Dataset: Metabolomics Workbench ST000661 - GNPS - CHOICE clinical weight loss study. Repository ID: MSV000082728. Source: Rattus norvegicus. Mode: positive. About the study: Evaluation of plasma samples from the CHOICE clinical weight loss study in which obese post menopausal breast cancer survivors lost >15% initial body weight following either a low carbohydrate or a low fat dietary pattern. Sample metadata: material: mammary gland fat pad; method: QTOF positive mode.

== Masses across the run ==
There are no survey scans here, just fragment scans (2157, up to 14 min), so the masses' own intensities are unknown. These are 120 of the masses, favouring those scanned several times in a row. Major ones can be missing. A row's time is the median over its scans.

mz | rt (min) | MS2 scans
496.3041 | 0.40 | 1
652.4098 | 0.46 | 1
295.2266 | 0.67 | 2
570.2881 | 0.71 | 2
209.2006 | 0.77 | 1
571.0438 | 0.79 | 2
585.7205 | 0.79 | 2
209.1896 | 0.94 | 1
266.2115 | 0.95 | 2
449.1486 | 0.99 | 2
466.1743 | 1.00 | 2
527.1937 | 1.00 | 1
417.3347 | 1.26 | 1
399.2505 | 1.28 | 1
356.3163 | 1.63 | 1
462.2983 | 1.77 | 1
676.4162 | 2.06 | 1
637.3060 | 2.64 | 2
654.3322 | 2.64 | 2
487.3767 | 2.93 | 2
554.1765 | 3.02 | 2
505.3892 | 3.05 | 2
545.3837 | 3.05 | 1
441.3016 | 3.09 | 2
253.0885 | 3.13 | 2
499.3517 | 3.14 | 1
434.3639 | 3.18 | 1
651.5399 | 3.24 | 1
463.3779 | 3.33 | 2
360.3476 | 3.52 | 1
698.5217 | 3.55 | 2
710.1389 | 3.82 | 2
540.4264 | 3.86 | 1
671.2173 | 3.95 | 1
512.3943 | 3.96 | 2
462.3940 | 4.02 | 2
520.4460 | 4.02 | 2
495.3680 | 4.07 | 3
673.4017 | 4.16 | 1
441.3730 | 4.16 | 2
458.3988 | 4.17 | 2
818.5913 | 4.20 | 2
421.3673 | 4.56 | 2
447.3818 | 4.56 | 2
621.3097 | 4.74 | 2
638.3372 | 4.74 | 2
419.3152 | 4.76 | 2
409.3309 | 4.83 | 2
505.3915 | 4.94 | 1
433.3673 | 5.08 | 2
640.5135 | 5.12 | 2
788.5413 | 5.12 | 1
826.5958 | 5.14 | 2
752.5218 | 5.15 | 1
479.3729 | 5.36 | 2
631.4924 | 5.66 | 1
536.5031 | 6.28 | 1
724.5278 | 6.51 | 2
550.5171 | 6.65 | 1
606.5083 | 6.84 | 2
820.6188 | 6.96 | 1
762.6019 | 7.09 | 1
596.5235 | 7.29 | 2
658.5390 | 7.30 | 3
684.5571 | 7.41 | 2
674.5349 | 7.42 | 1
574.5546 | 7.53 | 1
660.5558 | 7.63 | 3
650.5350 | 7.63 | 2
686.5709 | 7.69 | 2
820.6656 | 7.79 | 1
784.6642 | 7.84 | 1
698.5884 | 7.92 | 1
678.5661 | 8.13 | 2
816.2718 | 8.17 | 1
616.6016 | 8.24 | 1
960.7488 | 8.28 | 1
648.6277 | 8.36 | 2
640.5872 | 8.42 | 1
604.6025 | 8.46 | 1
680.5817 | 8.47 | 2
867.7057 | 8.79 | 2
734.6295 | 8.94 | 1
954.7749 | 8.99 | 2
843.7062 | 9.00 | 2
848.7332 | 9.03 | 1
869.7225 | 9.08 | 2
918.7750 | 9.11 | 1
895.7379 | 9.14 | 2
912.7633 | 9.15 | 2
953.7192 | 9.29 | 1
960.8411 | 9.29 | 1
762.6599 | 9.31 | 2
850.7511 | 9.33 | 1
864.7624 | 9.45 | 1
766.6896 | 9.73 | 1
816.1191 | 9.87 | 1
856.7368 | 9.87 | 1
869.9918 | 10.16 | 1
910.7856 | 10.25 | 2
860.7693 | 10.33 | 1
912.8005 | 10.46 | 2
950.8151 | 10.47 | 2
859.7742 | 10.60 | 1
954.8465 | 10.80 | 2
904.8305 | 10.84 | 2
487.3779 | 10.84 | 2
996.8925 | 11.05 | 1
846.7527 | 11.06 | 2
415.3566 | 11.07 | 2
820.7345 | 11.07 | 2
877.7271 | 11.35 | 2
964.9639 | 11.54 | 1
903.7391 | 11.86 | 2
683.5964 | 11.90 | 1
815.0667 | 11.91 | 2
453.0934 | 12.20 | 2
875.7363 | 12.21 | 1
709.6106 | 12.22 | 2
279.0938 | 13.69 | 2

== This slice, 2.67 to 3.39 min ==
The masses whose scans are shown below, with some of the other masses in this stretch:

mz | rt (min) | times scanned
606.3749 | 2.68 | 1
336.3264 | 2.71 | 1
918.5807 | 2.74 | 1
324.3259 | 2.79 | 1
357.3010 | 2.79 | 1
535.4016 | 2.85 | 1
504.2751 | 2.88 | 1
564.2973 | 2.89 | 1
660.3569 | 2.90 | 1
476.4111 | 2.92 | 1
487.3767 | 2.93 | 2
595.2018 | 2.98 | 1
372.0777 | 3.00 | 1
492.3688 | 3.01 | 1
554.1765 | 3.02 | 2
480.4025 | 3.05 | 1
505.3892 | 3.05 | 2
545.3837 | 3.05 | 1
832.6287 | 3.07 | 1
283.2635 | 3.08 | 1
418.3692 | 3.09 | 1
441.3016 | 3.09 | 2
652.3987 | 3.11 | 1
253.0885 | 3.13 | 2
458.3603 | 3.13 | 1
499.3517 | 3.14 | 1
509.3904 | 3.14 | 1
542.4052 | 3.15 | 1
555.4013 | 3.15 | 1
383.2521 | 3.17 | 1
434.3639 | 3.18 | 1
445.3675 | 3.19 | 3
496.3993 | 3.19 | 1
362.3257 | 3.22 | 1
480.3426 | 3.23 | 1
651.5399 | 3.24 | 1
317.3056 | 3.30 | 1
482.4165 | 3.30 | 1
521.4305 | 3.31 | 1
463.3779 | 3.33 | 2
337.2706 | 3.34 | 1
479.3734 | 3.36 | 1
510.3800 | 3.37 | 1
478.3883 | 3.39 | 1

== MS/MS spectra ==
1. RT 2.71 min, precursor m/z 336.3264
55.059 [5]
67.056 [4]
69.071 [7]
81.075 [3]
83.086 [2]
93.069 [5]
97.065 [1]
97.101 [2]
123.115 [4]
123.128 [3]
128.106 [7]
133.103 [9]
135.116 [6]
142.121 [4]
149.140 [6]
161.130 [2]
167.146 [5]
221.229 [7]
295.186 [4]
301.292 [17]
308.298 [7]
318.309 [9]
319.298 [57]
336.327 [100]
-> Ion formula probably C22H42NO+. This scan alone may not settle the call.

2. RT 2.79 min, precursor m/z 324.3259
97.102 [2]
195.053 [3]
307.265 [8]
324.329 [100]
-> Ion formula probably C21H42NO+. This scan alone may not settle the call.

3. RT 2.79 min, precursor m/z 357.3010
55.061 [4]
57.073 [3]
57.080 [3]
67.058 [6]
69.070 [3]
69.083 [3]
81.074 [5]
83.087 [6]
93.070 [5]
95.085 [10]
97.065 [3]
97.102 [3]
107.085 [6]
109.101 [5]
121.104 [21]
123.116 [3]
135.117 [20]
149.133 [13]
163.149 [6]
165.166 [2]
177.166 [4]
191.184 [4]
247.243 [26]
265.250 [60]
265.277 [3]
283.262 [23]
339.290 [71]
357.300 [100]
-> MG 18:1, C21H40O4, [M+H]+ (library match).
Peak assignments: 93.070 = C7H9+ | 95.085 = C7H11+ | 97.065 = C6H9O+ | 97.102 = C7H13+ | 107.085 = C8H11+ | 109.101 = C8H13+ | 123.116 = C9H15+ | 135.117 = C10H15+ | 149.133 = C11H17+ | 163.149 = C12H19+ | 247.243 = C18H31+ | 283.262 = C18H35O2+ loss of C3H6O2 | 339.290 = C21H39O3+ loss of H2O | 357.300 = C21H41O4+ precursor

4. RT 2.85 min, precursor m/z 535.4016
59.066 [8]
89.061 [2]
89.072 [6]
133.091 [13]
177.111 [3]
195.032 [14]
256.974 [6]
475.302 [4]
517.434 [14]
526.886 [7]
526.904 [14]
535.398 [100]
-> By mass alone: 89.072 C3H9N2O+, 89.061 C4H9O2+.

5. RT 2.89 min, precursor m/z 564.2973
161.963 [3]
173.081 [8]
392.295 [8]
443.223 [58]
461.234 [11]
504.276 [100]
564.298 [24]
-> Losses from the precursor: C2H4O2 to 504.276. Candidate ion formulas, none certain: C30H46NO7S+, score 0.18.

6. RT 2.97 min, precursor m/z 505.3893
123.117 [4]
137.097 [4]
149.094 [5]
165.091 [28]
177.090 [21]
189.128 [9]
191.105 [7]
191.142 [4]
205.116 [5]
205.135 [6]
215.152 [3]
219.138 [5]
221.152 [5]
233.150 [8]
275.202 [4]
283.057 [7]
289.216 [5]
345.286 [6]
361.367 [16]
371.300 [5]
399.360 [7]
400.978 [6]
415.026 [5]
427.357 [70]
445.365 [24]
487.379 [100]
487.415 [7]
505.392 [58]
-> C31H53O5+; most likely C31H52O5 as [M+H]+. No structure assigned.
Peak assignments: 165.091 = C10H13O2+ | 177.090 = C11H13O2+ | 189.128 = C13H17O+ | 219.138 = C14H19O2+ | 289.216 = C19H29O2+ | 399.360 = C28H47O+ | 427.357 = C29H47O2+ loss of C2H6O3 | 487.379 = C31H51O4+ loss of H2O | 505.392 = C31H53O5+ precursor

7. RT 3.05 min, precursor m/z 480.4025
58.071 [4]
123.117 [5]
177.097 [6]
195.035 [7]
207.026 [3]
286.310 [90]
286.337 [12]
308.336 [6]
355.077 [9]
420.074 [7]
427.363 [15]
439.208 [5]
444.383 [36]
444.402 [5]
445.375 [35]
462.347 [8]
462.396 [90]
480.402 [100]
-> Ion formula probably C29H54NO4+.
Peak assignments: 123.117 = C9H15+ | 286.310 = C18H40NO+ | 444.383 = C29H50NO2+ loss of 2 H2O | 462.396 = C29H52NO3+ loss of H2O | 480.402 = C29H54NO4+ precursor

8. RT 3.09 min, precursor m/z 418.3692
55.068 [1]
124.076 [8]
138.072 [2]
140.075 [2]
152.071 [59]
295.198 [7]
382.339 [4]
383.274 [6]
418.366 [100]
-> By mass alone: 152.071 C8H10NO2+, 124.076 C7H10NO+. Candidate ion formulas, none certain: C27H48NO2+, score 0.43.

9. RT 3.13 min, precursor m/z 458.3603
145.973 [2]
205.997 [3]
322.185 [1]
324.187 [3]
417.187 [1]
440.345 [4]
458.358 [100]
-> The ion is C27H49NNaO3+. Another ion of the same compound would help confirm this.

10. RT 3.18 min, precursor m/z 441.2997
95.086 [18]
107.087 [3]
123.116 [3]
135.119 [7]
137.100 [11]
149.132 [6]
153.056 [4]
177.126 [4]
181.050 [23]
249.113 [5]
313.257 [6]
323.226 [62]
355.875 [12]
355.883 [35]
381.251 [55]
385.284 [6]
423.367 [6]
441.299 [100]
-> By mass alone: 149.132 C11H17+, 107.087 C8H11+, 95.086 C7H11+.

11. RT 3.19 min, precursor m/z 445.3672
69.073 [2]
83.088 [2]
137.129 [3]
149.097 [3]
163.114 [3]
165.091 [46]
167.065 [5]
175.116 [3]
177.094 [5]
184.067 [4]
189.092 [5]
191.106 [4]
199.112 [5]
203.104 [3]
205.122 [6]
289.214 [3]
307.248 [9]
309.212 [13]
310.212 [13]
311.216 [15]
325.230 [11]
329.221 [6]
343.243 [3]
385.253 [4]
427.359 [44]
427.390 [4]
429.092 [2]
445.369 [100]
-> C29H49O3+; most likely C29H48O3 as [M+H]+. No structure assigned.
Peak assignments: 165.091 = C10H13O2+ | 189.092 = C12H13O2+ | 191.106 = C12H15O2+ | 199.112 = C14H15O+ | 205.122 = C13H17O2+ | 427.359 = C29H47O2+ loss of H2O | 445.369 = C29H49O3+ precursor

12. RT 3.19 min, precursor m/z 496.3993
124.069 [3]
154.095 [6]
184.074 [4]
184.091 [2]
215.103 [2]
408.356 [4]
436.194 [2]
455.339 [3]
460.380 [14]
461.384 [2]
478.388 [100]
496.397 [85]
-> Ion formula probably C29H54NO5+. Another ion of the same compound would help confirm this.
Peak assignments: 460.380 = C29H50NO3+ loss of 2 H2O | 478.388 = C29H52NO4+ loss of H2O | 496.397 = C29H54NO5+ precursor

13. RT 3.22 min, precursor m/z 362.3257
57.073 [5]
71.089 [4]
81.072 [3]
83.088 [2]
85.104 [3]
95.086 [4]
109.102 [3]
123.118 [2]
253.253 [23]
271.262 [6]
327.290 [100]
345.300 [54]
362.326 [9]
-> Likely the lipid MG 17:0 (C20H40O4, [M+NH4]+).
Peak assignments: 253.253 = C17H33O+ | 271.262 = C17H35O2+ loss of C3H9NO2 | 327.290 = C20H39O3+ loss of H2O + NH3 | 345.300 = C20H41O4+ loss of NH3 | 362.326 = C20H44NO4+ precursor

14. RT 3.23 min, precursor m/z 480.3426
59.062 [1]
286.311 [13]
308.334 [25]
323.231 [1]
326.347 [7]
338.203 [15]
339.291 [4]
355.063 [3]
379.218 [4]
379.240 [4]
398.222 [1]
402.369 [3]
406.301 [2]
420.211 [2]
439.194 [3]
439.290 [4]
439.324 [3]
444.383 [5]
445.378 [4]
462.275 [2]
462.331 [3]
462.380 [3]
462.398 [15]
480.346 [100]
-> Ion formula probably C24H51NO6P+. This scan alone may not settle the call.

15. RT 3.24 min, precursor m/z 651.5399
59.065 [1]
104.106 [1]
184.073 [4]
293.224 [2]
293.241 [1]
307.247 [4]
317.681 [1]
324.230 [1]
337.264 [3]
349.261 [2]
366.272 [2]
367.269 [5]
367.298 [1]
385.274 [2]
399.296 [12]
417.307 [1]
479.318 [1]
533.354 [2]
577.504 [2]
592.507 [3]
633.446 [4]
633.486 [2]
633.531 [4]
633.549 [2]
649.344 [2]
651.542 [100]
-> Losses from the precursor: H2O to 633.531. By mass alone: 104.106 C5H14NO+.

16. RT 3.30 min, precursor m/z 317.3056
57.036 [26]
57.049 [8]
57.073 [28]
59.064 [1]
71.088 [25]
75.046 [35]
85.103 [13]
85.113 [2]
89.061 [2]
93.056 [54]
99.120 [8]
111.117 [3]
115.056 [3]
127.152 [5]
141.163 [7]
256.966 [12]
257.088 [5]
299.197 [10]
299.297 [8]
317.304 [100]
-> Losses from the precursor: H2O to 299.297. By mass alone: 141.163 C10H21+, 111.117 C8H15+.

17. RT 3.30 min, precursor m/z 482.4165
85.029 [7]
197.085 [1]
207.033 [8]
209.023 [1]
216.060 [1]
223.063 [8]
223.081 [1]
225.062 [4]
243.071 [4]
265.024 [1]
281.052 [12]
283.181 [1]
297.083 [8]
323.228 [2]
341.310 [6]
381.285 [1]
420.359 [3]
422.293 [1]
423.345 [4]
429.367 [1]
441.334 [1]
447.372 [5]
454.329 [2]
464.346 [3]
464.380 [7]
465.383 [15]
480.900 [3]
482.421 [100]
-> Losses from the precursor: C3H9N to 423.345. By mass alone: 85.029 C4H5O2+.

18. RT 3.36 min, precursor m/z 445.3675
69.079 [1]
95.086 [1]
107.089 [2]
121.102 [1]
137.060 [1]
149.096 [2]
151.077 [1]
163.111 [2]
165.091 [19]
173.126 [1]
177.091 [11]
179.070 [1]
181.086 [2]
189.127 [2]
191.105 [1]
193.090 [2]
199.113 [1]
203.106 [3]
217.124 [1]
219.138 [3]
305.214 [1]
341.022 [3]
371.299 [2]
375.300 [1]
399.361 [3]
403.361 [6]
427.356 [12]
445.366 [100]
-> The ion is C29H49O3+.
Peak assignments: 95.086 = C7H11+ | 121.102 = C9H13+ | 137.060 = C8H9O2+ | 149.096 = C10H13O+ | 151.077 = C9H11O2+ | 163.111 = C11H15O+ | 165.091 = C10H13O2+ | 177.091 = C11H13O2+ | 179.070 = C10H11O3+ | 181.086 = C10H13O3+ | 189.127 = C13H17O+ | 199.113 = C14H15O+ | 203.106 = C13H15O2+ | 217.124 = C14H17O2+ | 219.138 = C14H19O2+ | 399.361 = C28H47O+ loss of CH2O2 | 427.356 = C29H47O2+ loss of H2O | 445.366 = C29H49O3+ precursor

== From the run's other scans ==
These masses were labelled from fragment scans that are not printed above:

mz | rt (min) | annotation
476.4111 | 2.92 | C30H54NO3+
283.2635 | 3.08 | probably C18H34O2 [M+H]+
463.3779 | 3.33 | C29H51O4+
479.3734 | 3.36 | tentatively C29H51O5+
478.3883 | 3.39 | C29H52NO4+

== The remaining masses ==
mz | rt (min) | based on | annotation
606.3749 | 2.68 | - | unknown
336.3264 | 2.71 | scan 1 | tentatively C22H42NO+
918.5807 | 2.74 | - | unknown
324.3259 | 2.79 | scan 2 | tentatively C21H42NO+
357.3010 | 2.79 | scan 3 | putatively MG 18:1, C21H40O4 [M+H]+
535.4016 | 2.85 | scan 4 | unknown
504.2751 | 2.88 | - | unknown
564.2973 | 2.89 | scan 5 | unknown
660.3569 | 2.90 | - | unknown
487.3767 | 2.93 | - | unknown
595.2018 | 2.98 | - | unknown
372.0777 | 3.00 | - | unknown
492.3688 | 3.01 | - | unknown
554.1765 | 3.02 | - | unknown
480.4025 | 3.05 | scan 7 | tentatively C29H54NO4+
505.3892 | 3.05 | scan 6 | probably C31H52O5 [M+H]+
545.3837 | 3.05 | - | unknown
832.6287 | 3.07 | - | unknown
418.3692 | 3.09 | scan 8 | unknown
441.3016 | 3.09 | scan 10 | unknown
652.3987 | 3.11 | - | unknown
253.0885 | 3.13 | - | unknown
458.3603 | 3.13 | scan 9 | probably C27H49NNaO3+
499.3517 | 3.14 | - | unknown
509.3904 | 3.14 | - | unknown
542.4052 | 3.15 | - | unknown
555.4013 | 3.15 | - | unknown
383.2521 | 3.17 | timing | probably [M+K]+ of the molecule that gives 362.3257 (likely MG 17:0)
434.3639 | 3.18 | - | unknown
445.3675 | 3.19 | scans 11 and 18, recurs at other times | probably C29H48O3 [M+H]+ (perhaps background, or a peak's tail)
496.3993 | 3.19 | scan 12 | tentatively C29H54NO5+
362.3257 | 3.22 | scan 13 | likely MG 17:0, C20H40O4 [M+NH4]+
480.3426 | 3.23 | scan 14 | tentatively C24H51NO6P+
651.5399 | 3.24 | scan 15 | unknown
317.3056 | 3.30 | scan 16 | unknown
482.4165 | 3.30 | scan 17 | unknown
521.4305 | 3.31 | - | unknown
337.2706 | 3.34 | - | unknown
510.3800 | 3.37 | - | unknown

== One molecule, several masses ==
- At 3.22 min, 2 masses probably come from one molecule, likely MG 17:0 (C20H40O4): 362.3257 [M+NH4]+ and 383.2521 [M+K]+.